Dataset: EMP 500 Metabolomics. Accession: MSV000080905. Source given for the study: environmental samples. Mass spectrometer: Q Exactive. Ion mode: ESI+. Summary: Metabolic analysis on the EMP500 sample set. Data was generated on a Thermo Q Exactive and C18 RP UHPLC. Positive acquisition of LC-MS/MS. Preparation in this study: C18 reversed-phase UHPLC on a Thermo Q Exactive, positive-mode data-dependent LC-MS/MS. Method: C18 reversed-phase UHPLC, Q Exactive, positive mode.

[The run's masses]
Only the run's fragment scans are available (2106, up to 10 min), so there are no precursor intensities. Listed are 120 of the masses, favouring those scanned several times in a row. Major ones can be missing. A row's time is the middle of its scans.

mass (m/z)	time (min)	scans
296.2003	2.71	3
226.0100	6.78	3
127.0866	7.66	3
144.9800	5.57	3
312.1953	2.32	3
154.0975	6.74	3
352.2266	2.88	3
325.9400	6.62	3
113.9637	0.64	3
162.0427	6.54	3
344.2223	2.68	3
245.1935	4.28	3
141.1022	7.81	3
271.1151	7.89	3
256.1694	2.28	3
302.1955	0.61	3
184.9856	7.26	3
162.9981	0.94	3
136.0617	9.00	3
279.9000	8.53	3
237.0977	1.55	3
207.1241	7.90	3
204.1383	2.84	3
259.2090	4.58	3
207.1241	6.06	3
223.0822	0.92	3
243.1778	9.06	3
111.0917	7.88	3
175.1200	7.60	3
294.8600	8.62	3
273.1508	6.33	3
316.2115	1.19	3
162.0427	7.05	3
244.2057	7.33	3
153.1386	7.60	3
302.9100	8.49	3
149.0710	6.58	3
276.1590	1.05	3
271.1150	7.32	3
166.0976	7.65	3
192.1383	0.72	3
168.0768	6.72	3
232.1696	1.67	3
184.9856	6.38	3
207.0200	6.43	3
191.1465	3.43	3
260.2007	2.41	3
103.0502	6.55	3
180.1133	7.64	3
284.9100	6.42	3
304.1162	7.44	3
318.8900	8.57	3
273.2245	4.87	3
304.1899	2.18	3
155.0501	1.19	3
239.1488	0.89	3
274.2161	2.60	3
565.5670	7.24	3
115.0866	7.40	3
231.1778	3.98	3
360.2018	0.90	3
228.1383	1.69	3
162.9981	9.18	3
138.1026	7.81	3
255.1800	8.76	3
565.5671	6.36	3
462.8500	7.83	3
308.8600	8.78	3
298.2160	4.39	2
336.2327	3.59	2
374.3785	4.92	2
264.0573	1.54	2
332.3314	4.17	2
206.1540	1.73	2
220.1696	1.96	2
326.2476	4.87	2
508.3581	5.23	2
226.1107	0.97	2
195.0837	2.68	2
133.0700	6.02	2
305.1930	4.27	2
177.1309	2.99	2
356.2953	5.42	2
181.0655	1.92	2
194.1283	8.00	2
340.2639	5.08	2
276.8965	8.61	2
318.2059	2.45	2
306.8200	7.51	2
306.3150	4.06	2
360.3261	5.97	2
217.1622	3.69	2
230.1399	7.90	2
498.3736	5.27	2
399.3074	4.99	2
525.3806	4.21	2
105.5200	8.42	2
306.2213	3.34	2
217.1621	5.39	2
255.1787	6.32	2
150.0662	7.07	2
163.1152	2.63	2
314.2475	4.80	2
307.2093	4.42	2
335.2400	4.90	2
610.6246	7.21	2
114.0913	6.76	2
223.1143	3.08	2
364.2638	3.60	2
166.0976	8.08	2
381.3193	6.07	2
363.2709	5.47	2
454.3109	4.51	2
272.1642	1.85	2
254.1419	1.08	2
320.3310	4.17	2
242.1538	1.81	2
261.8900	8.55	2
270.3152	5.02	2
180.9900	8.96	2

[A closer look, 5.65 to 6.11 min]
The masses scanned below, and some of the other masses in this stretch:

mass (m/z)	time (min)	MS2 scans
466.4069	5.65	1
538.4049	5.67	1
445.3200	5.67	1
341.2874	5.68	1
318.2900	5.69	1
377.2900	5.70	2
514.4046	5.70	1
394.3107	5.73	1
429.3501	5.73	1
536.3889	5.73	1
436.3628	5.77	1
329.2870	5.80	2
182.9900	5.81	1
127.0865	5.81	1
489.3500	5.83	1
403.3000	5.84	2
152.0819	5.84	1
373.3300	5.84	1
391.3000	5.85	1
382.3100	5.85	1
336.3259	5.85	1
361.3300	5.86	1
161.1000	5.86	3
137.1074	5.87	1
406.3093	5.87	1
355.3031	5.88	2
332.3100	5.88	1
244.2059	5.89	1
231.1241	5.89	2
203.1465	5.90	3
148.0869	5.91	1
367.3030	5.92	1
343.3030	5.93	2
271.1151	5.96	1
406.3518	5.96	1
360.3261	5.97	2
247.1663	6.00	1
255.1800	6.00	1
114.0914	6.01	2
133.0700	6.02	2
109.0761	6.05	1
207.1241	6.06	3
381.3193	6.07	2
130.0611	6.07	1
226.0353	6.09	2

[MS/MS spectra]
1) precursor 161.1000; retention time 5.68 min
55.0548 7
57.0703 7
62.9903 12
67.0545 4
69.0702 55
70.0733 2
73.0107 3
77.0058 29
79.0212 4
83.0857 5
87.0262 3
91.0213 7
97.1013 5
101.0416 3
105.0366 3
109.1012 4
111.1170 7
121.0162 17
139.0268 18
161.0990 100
Ion C8H17OS+, likely [M+H]+ of C8H16OS; structure open. (p = 0.83).
Possible structures for C8H16OS [M+H]+ (probability):
  1-sulfinyloctane, CCCCCCCC=S=O (0.22)
  3-butyl-1-oxido-2,3,4,5-tetrahydrothiophen-1-ium, CCCCC1CC[S+]([O-])C1 (0.04)
  2,4,6-trimethylthiane 1-oxide, CC1CC(C)S(=O)C(C)C1 (0.04)
  none of these (0.70)
Peaks:
  161.0990 = C8H17OS+ precursor
  111.1170 = C8H15+
  109.1012 = C8H13+
  105.0366 = C4H9OS+
  101.0416 = C5H9S+
  97.1013 = C7H13+
  91.0213 = C3H7OS+
  87.0262 = C4H7S+
  83.0857 = C6H11+
  79.0212 = C2H7OS+
  77.0058 = C2H5OS+
  73.0107 = C3H5S+
  69.0702 = C5H9+
  67.0545 = C5H7+
  62.9903 = CH3OS+
  57.0703 = C4H9+
  55.0548 = C4H7+

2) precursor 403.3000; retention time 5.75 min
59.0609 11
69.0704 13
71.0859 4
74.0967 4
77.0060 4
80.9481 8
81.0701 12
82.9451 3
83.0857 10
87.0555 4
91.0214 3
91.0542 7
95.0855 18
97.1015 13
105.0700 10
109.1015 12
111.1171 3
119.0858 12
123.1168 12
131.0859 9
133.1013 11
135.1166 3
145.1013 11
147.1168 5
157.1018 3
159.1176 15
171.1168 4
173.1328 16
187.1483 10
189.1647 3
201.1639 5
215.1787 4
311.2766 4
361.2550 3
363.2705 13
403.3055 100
By mass alone: 173.1328 C13H17+, 171.1168 C13H15+, 159.1176 C12H15+, 157.1018 C12H13+, 147.1168 C11H15+, 145.1013 C11H13+, 135.1166 C10H15+, 133.1013 C10H13+, 131.0859 C10H11+, 123.1168 C9H15+, 119.0858 C9H11+, 111.1171 C8H15+, 109.1015 C8H13+, 105.0700 C8H9+, 97.1015 C7H13+, 95.0855 C7H11+, 91.0542 C7H7+, 87.0555 C3H7N2O+, 83.0857 C6H11+, 81.0701 C6H9+, 74.0967 C4H12N+, 71.0859 C5H11+, 69.0704 C5H9+, 59.0609 C2H7N2+. Commonly read as 91.0542 (benzyl or tropylium), though other structures fit.

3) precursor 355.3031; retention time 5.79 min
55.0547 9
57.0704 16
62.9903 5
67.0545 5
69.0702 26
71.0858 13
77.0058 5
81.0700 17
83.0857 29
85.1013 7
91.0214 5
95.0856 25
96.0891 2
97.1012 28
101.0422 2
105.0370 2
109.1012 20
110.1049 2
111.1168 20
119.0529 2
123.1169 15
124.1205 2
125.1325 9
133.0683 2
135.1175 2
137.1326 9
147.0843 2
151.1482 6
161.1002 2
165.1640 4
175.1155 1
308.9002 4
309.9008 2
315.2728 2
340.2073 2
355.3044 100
Best formula C22H42OS as [M+H]+; not identified further.
Peaks:
  355.3044 = C22H43OS+ precursor
  315.2728 = C19H39OS+
  175.1155 = C9H19OS+
  165.1640 = C12H21+
  161.1002 = C8H17OS+
  151.1482 = C11H19+
  147.0843 = C7H15OS+
  137.1326 = C10H17+
  135.1175 = C10H15+
  133.0683 = C6H13OS+
  125.1325 = C9H17+
  123.1169 = C9H15+
  119.0529 = C5H11OS+
  111.1168 = C8H15+
  109.1012 = C8H13+
  105.0370 = C4H9OS+
  101.0422 = C5H9S+
  97.1012 = C7H13+
  95.0856 = C7H11+
  91.0214 = C3H7OS+
  85.1013 = C6H13+
  83.0857 = C6H11+
  81.0700 = C6H9+
  77.0058 = C2H5OS+
  71.0858 = C5H11+
  69.0702 = C5H9+
  67.0545 = C5H7+
  62.9903 = CH3OS+
  57.0704 = C4H9+
  55.0547 = C4H7+

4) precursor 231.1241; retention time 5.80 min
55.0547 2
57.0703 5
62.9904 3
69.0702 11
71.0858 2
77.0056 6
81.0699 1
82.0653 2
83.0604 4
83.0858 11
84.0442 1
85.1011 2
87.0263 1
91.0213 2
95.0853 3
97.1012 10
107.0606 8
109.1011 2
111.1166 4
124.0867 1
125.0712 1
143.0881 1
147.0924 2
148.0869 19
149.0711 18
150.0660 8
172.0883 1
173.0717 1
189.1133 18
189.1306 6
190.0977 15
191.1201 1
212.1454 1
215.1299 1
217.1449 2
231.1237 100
Composition C12H15N4O+; not identified further. (p = 1.00).
Peaks:
  231.1237 = C12H15N4O+ precursor
  190.0977 = C10H12N3O+
  189.1133 = C10H13N4+
  173.0717 = C10H9N2O+
  150.0660 = C7H8N3O+
  149.0711 = C8H9N2O+
  148.0869 = C8H10N3+
  147.0924 = C9H11N2+
  125.0712 = C6H9N2O+
  124.0867 = C6H10N3+
  109.1011 = C8H13+
  107.0606 = C6H7N2+
  95.0853 = C7H11+
  84.0442 = C4H6NO+
  83.0858 = C6H11+
  83.0604 = C4H7N2+
  82.0653 = C5H8N+
  81.0699 = C6H9+
  71.0858 = C5H11+
  69.0702 = C5H9+
  57.0703 = C4H9+
  55.0547 = C4H7+

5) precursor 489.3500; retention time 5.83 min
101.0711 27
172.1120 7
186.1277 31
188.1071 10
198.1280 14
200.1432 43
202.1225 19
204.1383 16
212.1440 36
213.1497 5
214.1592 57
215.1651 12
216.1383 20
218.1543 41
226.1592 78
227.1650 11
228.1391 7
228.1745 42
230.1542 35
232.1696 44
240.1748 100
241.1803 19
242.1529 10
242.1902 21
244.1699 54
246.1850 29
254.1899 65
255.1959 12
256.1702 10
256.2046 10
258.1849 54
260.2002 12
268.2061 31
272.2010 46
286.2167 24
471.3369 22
By mass alone: 172.1120 C12H14N+, 101.0711 C4H9N2O+. Ranked ion formulas (unconfirmed): C32H45N2O2+ 0.20.

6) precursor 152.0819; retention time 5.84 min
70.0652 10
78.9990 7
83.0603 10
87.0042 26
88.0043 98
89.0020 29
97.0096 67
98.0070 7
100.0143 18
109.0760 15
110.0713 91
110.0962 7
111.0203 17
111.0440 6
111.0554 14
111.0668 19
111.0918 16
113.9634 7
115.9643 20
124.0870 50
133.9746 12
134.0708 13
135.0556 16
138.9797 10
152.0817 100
Ion formula probably C7H10N3O+.

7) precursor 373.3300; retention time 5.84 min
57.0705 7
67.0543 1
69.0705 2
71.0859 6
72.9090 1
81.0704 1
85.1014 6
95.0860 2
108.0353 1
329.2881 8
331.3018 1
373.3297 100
Ion formula probably C25H42NO+. What was isolated is the M+1 isotope of that ion. (p = 0.50)

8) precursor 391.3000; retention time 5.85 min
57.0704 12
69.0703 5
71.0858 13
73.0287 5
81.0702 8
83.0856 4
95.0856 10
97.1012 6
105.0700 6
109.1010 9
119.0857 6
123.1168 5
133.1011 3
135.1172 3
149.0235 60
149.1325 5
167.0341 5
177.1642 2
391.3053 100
By mass alone: 149.1325 C11H17+, 123.1168 C9H15+, 119.0857 C9H11+, 109.1010 C8H13+, 105.0700 C8H9+, 97.1012 C7H13+, 95.0856 C7H11+, 83.0856 C6H11+, 81.0702 C6H9+, 73.0287 C3H5O2+, 71.0858 C5H11+, 69.0703 C5H9+, 57.0704 C4H9+.

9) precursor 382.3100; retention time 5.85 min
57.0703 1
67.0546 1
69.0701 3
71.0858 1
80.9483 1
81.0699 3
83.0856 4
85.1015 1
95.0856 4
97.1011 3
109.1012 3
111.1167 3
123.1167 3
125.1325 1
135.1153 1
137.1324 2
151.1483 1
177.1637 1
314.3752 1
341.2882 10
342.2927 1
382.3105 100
Ion formula probably C26H40NO+. (p = 0.56).
Peaks:
  382.3105 = C26H40NO+ precursor
  177.1637 = C13H21+
  151.1483 = C11H19+
  137.1324 = C10H17+
  125.1325 = C9H17+
  123.1167 = C9H15+
  111.1167 = C8H15+
  109.1012 = C8H13+
  97.1011 = C7H13+
  95.0856 = C7H11+
  85.1015 = C6H13+
  83.0856 = C6H11+
  81.0699 = C6H9+
  71.0858 = C5H11+
  69.0701 = C5H9+
  67.0546 = C5H7+
  57.0703 = C4H9+

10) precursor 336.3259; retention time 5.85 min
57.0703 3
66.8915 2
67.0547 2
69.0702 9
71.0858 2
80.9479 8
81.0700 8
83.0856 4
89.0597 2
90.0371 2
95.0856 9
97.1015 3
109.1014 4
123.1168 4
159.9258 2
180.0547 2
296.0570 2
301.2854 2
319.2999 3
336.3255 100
Ion formula probably C22H42NO+. (p = 0.82).
Peaks:
  336.3255 = C22H42NO+ precursor
  319.2999 = C22H39O+
  123.1168 = C9H15+
  109.1014 = C8H13+
  97.1015 = C7H13+
  95.0856 = C7H11+
  83.0856 = C6H11+
  81.0700 = C6H9+
  71.0858 = C5H11+
  69.0702 = C5H9+
  67.0547 = C5H7+
  57.0703 = C4H9+

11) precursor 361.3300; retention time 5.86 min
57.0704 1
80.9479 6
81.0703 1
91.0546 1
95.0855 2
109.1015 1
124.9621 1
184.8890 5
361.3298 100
By mass alone: 109.1015 C8H13+, 95.0855 C7H11+, 91.0546 C7H7+, 81.0703 C6H9+, 57.0704 C4H9+. Commonly read as 91.0546 (benzyl or tropylium), though other structures fit.

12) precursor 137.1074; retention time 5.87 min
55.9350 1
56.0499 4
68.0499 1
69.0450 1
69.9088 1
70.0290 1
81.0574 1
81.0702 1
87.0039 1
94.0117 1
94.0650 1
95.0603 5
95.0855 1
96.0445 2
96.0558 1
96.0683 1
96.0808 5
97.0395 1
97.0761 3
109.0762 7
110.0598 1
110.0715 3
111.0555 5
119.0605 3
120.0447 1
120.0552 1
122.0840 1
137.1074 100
Composition C8H13N2+; not identified further. (p = 0.98).
Peaks:
  137.1074 = C8H13N2+ precursor
  122.0840 = C7H10N2+•
  109.0762 = C6H9N2+
  97.0761 = C5H9N2+
  96.0808 = C6H10N+
  95.0855 = C7H11+
  95.0603 = C5H7N2+
  94.0650 = C6H8N+
  81.0702 = C6H9+
  69.0450 = C3H5N2+
  68.0499 = C4H6N+
  56.0499 = C3H6N+

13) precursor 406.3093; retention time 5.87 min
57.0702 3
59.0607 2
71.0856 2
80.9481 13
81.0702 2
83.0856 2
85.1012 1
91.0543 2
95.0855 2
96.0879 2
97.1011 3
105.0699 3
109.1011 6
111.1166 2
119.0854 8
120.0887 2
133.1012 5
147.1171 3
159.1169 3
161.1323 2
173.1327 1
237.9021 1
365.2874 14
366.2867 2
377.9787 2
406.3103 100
Ion formula probably C26H41NNaO+. This ion alone may not settle the call. (p = 0.59).
Peaks:
  406.3103 = C26H41NNaO+ precursor
  173.1327 = C13H17+
  161.1323 = C12H17+
  159.1169 = C12H15+
  147.1171 = C11H15+
  133.1012 = C10H13+
  119.0854 = C9H11+
  111.1166 = C8H15+
  109.1011 = C8H13+
  105.0699 = C8H9+
  97.1011 = C7H13+
  95.0855 = C7H11+
  91.0543 = C7H7+
  85.1012 = C6H13+
  83.0856 = C6H11+
  81.0702 = C6H9+
  71.0856 = C5H11+
  57.0702 = C4H9+

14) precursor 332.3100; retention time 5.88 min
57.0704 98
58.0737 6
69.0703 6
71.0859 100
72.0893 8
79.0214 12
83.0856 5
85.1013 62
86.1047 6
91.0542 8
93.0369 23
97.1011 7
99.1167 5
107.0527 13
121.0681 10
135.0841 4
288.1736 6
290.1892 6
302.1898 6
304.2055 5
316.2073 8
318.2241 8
By mass alone: 99.1167 C7H15+, 97.1011 C7H13+, 91.0542 C7H7+, 85.1013 C6H13+, 71.0859 C5H11+, 69.0703 C5H9+, 57.0704 C4H9+.

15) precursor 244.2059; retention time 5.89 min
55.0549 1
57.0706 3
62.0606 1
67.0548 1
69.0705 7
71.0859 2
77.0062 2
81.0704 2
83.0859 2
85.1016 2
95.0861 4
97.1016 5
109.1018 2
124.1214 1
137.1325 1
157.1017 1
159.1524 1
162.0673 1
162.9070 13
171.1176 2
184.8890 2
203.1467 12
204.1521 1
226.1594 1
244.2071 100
By mass alone: 171.1176 C13H15+, 157.1017 C12H13+, 137.1325 C10H17+, 109.1018 C8H13+, 97.1016 C7H13+, 95.0861 C7H11+, 85.1016 C6H13+, 83.0859 C6H11+, 81.0704 C6H9+, 71.0859 C5H11+, 69.0705 C5H9+, 67.0548 C5H7+, 57.0706 C4H9+, 55.0549 C4H7+.

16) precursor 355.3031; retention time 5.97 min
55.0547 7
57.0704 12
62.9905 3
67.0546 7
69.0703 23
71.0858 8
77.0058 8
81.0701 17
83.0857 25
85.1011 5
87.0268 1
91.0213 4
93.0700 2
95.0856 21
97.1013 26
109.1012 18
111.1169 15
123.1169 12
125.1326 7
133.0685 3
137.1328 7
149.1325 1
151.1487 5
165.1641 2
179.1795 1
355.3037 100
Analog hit: FA 22:1 | [M+H]+ | delta +15.9772 | +S -O. Formula C22H42OS, [M+H]+. The scaffold is a hypothesis.
Peaks:
  355.3037 = C22H43OS+ precursor
  165.1641 = C12H21+
  151.1487 = C11H19+
  149.1325 = C11H17+
  137.1328 = C10H17+
  125.1326 = C9H17+
  123.1169 = C9H15+
  111.1169 = C8H15+
  109.1012 = C8H13+
  97.1013 = C7H13+
  95.0856 = C7H11+
  93.0700 = C7H9+
  87.0268 = C4H7S+
  85.1011 = C6H13+
  83.0857 = C6H11+
  81.0701 = C6H9+
  71.0858 = C5H11+
  69.0703 = C5H9+
  67.0546 = C5H7+
  57.0704 = C4H9+
  55.0547 = C4H7+

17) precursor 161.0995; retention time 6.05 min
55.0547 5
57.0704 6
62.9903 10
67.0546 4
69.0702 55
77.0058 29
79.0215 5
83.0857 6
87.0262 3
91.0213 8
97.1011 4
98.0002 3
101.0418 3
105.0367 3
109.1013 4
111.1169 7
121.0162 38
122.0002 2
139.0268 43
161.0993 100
Ion C8H17OS+, likely [M+H]+ of C8H16OS; structure open. This scan alone may not settle the call. (p = 0.79).
Possible structures for C8H16OS [M+H]+ (probability):
  1-sulfinyloctane, CCCCCCCC=S=O (0.20)
  3-butyl-1-oxido-2,3,4,5-tetrahydrothiophen-1-ium, CCCCC1CC[S+]([O-])C1 (0.04)
  2,4,6-trimethylthiane 1-oxide, CC1CC(C)S(=O)C(C)C1 (0.03)
  none of these (0.73)
Peaks:
  161.0993 = C8H17OS+ precursor
  111.1169 = C8H15+
  109.1013 = C8H13+
  105.0367 = C4H9OS+
  101.0418 = C5H9S+
  97.1011 = C7H13+
  91.0213 = C3H7OS+
  87.0262 = C4H7S+
  83.0857 = C6H11+
  79.0215 = C2H7OS+
  77.0058 = C2H5OS+
  69.0702 = C5H9+
  67.0546 = C5H7+
  62.9903 = CH3OS+
  57.0704 = C4H9+
  55.0547 = C4H7+

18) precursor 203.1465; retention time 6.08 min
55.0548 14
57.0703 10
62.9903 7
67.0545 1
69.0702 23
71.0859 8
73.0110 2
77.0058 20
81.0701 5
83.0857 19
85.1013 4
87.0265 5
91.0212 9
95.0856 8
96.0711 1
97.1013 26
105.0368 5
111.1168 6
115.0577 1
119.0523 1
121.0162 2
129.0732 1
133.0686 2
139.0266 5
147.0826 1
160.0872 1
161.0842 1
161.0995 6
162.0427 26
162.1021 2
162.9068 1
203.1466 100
Ion C11H23OS+, likely [M+H]+ of C11H22OS; structure open. (p = 0.74).
Peaks:
  203.1466 = C11H23OS+ precursor
  161.0995 = C8H17OS+
  133.0686 = C6H13OS+
  129.0732 = C7H13S+
  119.0523 = C5H11OS+
  115.0577 = C6H11S+
  111.1168 = C8H15+
  105.0368 = C4H9OS+
  97.1013 = C7H13+
  95.0856 = C7H11+
  91.0212 = C3H7OS+
  87.0265 = C4H7S+
  85.1013 = C6H13+
  83.0857 = C6H11+
  81.0701 = C6H9+
  77.0058 = C2H5OS+
  73.0110 = C3H5S+
  71.0859 = C5H11+
  69.0702 = C5H9+
  67.0545 = C5H7+
  62.9903 = CH3OS+
  57.0703 = C4H9+
  55.0548 = C4H7+

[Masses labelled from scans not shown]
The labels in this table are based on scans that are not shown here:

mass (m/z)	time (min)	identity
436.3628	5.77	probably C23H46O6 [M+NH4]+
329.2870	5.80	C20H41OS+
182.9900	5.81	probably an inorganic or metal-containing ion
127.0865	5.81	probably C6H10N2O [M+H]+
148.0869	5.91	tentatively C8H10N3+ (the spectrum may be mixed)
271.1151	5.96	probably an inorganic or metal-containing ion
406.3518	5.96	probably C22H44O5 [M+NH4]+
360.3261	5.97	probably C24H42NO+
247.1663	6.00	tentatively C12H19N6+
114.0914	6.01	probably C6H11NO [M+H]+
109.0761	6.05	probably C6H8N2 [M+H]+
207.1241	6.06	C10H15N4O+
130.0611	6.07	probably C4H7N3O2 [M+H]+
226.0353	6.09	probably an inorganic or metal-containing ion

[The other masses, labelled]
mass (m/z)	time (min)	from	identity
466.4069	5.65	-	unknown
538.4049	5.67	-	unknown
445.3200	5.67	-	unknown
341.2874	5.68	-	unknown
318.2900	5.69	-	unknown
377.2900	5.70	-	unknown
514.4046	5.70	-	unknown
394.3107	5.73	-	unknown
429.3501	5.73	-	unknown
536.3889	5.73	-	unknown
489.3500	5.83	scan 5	unknown
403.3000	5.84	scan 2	unknown
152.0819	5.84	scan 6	tentatively C7H10N3O+
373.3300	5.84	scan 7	perhaps an isotope peak of C25H42NO+
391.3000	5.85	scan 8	unknown
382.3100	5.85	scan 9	tentatively C26H40NO+
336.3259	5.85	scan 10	tentatively C22H42NO+
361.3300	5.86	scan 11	unknown
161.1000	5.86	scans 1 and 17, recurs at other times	probably C8H16OS [M+H]+ (perhaps background, or a peak's tail)
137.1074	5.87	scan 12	C8H13N2+
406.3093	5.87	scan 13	tentatively C26H41NNaO+
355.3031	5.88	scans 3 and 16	probably C22H42OS [M+H]+
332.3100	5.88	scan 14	unknown
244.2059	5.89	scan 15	unknown
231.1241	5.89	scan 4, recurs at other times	C12H15N4O+ (perhaps background, or a peak's tail)
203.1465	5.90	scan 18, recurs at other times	probably C11H22OS [M+H]+ (perhaps background, or a peak's tail)
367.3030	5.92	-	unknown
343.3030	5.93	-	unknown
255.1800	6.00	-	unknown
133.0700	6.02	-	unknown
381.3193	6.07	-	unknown